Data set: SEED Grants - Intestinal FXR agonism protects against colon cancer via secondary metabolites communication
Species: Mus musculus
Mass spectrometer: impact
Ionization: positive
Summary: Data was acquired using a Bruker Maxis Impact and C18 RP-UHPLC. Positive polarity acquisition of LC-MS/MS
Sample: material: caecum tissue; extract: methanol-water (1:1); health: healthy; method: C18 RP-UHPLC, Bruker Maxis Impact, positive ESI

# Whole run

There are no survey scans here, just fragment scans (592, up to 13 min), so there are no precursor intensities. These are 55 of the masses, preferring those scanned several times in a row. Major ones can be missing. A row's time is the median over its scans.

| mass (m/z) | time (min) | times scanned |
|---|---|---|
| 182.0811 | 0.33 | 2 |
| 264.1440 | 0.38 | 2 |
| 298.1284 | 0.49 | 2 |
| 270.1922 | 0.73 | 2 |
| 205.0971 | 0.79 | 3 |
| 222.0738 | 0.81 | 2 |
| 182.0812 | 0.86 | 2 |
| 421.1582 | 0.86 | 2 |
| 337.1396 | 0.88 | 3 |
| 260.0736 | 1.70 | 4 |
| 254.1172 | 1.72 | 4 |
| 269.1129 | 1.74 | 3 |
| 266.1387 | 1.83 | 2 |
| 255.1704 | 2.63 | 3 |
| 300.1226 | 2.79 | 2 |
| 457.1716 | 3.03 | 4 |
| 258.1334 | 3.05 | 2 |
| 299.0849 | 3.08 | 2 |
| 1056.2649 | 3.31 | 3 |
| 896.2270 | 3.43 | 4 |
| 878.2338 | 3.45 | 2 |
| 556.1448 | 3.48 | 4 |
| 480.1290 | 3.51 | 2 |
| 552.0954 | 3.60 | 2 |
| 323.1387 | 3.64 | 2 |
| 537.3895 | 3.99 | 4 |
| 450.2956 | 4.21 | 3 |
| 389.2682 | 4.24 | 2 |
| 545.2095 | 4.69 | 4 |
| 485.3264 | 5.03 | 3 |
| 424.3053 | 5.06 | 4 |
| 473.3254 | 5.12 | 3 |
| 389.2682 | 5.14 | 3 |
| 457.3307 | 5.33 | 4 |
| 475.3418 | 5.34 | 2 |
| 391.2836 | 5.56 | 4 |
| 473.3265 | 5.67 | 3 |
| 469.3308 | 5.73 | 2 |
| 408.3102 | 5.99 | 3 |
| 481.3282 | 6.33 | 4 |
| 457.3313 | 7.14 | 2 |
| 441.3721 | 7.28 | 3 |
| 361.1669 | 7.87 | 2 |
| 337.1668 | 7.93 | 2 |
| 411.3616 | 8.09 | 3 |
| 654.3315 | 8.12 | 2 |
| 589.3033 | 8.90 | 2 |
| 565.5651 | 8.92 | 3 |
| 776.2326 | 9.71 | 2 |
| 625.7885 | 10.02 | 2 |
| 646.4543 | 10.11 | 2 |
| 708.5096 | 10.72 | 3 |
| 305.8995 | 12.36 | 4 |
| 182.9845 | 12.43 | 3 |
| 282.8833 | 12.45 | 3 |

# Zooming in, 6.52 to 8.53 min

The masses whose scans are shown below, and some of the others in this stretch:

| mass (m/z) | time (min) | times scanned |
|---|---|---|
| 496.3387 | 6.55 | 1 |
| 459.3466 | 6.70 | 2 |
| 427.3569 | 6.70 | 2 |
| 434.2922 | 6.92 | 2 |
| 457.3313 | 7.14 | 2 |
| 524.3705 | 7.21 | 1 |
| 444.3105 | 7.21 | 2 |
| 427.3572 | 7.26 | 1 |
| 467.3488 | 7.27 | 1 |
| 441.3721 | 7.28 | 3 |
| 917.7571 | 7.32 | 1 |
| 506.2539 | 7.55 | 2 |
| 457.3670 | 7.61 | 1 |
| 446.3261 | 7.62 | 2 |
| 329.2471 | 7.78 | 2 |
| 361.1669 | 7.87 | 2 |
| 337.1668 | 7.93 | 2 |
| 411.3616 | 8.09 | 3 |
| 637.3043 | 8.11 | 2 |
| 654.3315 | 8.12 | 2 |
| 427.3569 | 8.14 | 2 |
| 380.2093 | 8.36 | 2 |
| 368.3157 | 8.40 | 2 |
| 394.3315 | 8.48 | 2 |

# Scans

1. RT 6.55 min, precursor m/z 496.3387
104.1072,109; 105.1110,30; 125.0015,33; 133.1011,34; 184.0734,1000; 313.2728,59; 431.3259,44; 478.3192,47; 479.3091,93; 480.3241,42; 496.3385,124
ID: lysophosphatidylcholine; LPC 16:0; C24H50NO7P; [M+H]+. Branching and the place of the chain on the backbone are not determined.
Peaks: 496.3385 precursor | 313.2728 C19H37O3+ | 184.0734 C5H15NO4P+ | 104.1072 C5H14NO+

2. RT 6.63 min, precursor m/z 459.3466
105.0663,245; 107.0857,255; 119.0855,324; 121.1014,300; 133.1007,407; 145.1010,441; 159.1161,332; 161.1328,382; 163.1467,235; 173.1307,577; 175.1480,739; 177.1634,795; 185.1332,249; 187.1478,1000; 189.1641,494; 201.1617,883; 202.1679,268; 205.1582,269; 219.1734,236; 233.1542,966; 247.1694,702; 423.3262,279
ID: C29H47O4+; most likely C29H46O4 as [M+H]+. No structure assigned. Likely class: Prenol lipids.
Peaks: 423.3262 C29H43O2+ (loss of 2 H2O) | 247.1694 C16H23O2+ | 233.1542 C15H21O2+ | 205.1582 C14H21O+ | 189.1641 C14H21+ | 187.1478 C14H19+ | 185.1332 C14H17+ | 177.1634 C13H21+ | 175.1480 C13H19+ | 161.1328 C12H17+ | 159.1161 C12H15+ | 145.1010 C11H13+ | 133.1007 C10H13+ | 121.1014 C9H13+ | 119.0855 C9H11+ | 107.0857 C8H11+

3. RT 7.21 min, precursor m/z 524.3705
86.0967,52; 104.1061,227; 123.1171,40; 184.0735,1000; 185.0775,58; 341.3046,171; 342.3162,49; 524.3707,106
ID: Level 3: LPC 18:0 | C26H54NO7P | [M+H]+.
Peaks: 524.3707 precursor | 342.3162 C24H40N+ | 341.3046 C21H41O3+ | 184.0735 C5H15NO4P+ | 123.1171 C9H15+ | 104.1061 C5H14NO+ | 86.0967 C5H12N+

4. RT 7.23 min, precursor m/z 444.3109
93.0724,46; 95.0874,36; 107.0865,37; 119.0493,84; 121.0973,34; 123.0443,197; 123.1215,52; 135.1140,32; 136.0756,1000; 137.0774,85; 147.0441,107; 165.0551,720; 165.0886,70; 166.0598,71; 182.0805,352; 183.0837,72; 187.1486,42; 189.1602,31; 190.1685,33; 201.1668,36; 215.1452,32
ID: FA 18:2 amide of tyrosine, C27H41NO4, [M+H]+ (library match). Compound class: N-acyl amide.
Peaks: 182.0805 C9H12NO3+ | 165.0551 C9H9O3+ | 147.0441 C9H7O2+ | 136.0756 C8H10NO+ | 123.0443 C7H7O2+ | 119.0493 C8H7O+ | 107.0865 C8H11+

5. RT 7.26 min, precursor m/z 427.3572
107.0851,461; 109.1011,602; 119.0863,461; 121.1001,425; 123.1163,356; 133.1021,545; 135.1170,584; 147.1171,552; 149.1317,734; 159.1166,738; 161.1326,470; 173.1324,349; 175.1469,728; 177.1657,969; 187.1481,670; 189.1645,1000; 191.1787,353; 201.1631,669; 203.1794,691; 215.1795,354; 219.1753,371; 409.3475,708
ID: Ion formula C29H47O2+; adduct and structure open.
Peaks: 409.3475 C29H45O+ (loss of H2O) | 219.1753 C15H23O+ | 215.1795 C16H23+ | 203.1794 C15H23+ | 201.1631 C15H21+ | 191.1787 C14H23+ | 189.1645 C14H21+ | 187.1481 C14H19+ | 173.1324 C13H17+ | 161.1326 C12H17+ | 159.1166 C12H15+ | 149.1317 C11H17+ | 147.1171 C11H15+ | 135.1170 C10H15+ | 133.1021 C10H13+ | 123.1163 C9H15+ | 119.0863 C9H11+ | 109.1011 C8H13+ | 107.0851 C8H11+

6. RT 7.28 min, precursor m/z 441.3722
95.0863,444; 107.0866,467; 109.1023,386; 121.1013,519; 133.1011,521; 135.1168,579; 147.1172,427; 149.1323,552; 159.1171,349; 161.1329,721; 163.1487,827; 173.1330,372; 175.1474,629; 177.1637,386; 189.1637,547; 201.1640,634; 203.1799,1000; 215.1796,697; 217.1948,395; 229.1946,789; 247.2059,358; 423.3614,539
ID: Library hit: Soyaspongenol C; C30H48O2; [M+H]+; CC1(C)C=CC2(C)CCC3(C)C(=CCC4C5(C)CCC(O)C(C)(CO)C5CCC43C)C2C1. Class: Lipids and lipid-like molecules / Prenol lipids.
Peaks: 423.3614 C30H47O+ (loss of H2O) | 247.2059 C17H27O+ | 229.1946 C17H25+ | 217.1948 C16H25+ | 215.1796 C16H23+ | 203.1799 C15H23+ | 201.1640 C15H21+ | 189.1637 C14H21+ | 177.1637 C13H21+ | 175.1474 C13H19+ | 173.1330 C13H17+ | 163.1487 C12H19+ | 161.1329 C12H17+ | 159.1171 C12H15+ | 149.1323 C11H17+ | 147.1172 C11H15+ | 135.1168 C10H15+ | 133.1011 C10H13+ | 121.1013 C9H13+ | 95.0863 C7H11+

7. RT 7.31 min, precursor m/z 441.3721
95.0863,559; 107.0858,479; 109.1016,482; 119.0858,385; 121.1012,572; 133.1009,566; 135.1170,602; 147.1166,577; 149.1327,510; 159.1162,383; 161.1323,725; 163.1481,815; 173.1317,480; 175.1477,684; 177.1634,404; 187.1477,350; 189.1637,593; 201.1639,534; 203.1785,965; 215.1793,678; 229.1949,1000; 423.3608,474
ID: C30H48O2, seen as [M+H]+. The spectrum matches Soyaspongenol C, OC1CCC2(C)C(CCC3(C)C2CC=C2C4CC(C)(C)C=CC4(C)CCC23C)C1(C)CO (MSI level 2). (Lipids and lipid-like molecules / Prenol lipids).
Peaks: 423.3608 C30H47O+ (loss of H2O) | 229.1949 C17H25+ | 215.1793 C16H23+ | 201.1639 C15H21+ | 189.1637 C14H21+ | 187.1477 C14H19+ | 177.1634 C13H21+ | 175.1477 C13H19+ | 173.1317 C13H17+ | 163.1481 C12H19+ | 161.1323 C12H17+ | 159.1162 C12H15+ | 149.1327 C11H17+ | 147.1166 C11H15+ | 135.1170 C10H15+ | 133.1009 C10H13+ | 121.1012 C9H13+ | 119.0858 C9H11+ | 109.1016 C8H13+ | 107.0858 C8H11+ | 95.0863 C7H11+

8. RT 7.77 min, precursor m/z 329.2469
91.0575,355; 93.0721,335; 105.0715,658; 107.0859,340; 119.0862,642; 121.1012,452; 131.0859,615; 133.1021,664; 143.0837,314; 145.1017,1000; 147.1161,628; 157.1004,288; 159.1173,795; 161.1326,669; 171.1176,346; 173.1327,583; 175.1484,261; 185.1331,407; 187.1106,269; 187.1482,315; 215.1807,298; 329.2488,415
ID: Ion formula C22H33O2+; adduct and structure open.
Peaks: 329.2488 precursor | 187.1482 C14H19+ | 185.1331 C14H17+ | 175.1484 C13H19+ | 173.1327 C13H17+ | 171.1176 C13H15+ | 161.1326 C12H17+ | 159.1173 C12H15+ | 157.1004 C12H13+ | 147.1161 C11H15+ | 145.1017 C11H13+ | 133.1021 C10H13+ | 131.0859 C10H11+ | 121.1012 C9H13+ | 119.0862 C9H11+ | 107.0859 C8H11+

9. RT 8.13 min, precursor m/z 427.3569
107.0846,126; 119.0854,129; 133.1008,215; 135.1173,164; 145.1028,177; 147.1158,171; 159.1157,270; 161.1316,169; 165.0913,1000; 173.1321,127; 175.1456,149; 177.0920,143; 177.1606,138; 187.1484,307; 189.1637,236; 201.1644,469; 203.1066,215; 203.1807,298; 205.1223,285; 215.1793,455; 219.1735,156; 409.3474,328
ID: Ion formula C29H47O2+; adduct and structure open.
Peaks: 409.3474 C29H45O+ (loss of H2O) | 219.1735 C15H23O+ | 215.1793 C16H23+ | 205.1223 C13H17O2+ | 203.1066 C13H15O2+ | 201.1644 C15H21+ | 189.1637 C14H21+ | 187.1484 C14H19+ | 177.0920 C11H13O2+ | 173.1321 C13H17+ | 165.0913 C10H13O2+ | 161.1316 C12H17+ | 135.1173 C10H15+ | 133.1008 C10H13+ | 119.0854 C9H11+ | 107.0846 C8H11+

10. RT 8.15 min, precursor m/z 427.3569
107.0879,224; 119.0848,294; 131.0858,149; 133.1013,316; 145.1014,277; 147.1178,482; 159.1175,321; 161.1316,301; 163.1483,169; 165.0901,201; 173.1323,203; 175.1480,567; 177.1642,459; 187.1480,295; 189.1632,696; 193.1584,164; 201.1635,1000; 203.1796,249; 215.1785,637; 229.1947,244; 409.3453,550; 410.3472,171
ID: Ion formula C29H47O2+; adduct and structure open.
Peaks: 409.3453 C29H45O+ (loss of H2O) | 229.1947 C17H25+ | 203.1796 C15H23+ | 201.1635 C15H21+ | 193.1584 C13H21O+ | 189.1632 C14H21+ | 187.1480 C14H19+ | 177.1642 C13H21+ | 175.1480 C13H19+ | 173.1323 C13H17+ | 165.0901 C10H13O2+ | 163.1483 C12H19+ | 161.1316 C12H17+ | 159.1175 C12H15+ | 147.1178 C11H15+ | 145.1014 C11H13+ | 133.1013 C10H13+ | 131.0858 C10H11+ | 119.0848 C9H11+

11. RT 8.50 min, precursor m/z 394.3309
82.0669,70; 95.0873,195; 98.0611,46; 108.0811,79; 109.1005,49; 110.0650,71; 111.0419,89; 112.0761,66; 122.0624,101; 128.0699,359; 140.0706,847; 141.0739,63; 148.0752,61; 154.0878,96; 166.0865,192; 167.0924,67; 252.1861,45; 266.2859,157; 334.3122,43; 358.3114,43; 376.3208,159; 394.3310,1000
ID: Ion formula C24H44NO3+; adduct and structure open.
Peaks: 394.3310 precursor | 376.3208 C24H42NO2+ (loss of H2O) | 358.3114 C24H40NO+ (loss of 2 H2O) | 166.0865 C9H12NO2+ | 148.0752 C9H10NO+ | 140.0706 C7H10NO2+ | 128.0699 C6H10NO2+ | 112.0761 C6H10NO+ | 109.1005 C8H13+ | 108.0811 C7H10N+

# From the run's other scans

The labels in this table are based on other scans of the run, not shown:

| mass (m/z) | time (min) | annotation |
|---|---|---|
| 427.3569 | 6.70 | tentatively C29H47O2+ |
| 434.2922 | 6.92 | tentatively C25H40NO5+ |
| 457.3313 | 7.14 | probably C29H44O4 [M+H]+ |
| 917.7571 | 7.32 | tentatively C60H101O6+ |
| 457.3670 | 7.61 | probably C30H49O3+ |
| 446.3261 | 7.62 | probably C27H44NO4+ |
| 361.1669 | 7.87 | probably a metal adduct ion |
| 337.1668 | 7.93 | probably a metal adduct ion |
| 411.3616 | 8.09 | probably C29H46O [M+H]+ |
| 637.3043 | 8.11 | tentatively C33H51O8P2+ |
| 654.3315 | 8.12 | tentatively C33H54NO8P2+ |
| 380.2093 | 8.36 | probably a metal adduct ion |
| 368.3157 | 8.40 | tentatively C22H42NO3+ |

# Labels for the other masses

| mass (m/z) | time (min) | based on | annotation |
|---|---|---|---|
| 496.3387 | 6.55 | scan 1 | LPC 16:0, C24H50NO7P [M+H]+ |
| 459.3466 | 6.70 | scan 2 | probably C29H46O4 [M+H]+ |
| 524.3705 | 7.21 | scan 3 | LPC 18:0, C26H54NO7P [M+H]+ |
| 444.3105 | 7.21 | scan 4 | putatively FA 18:2 amide of tyrosine, C27H41NO4 [M+H]+ |
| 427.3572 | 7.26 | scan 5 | C29H47O2+ |
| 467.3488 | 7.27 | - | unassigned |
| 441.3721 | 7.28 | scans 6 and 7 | putatively Soyaspongenol C, C30H48O2 [M+H]+ |
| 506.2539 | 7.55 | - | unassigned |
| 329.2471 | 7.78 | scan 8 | C22H33O2+ |
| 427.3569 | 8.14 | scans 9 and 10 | C29H47O2+ |
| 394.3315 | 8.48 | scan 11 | C24H44NO3+ |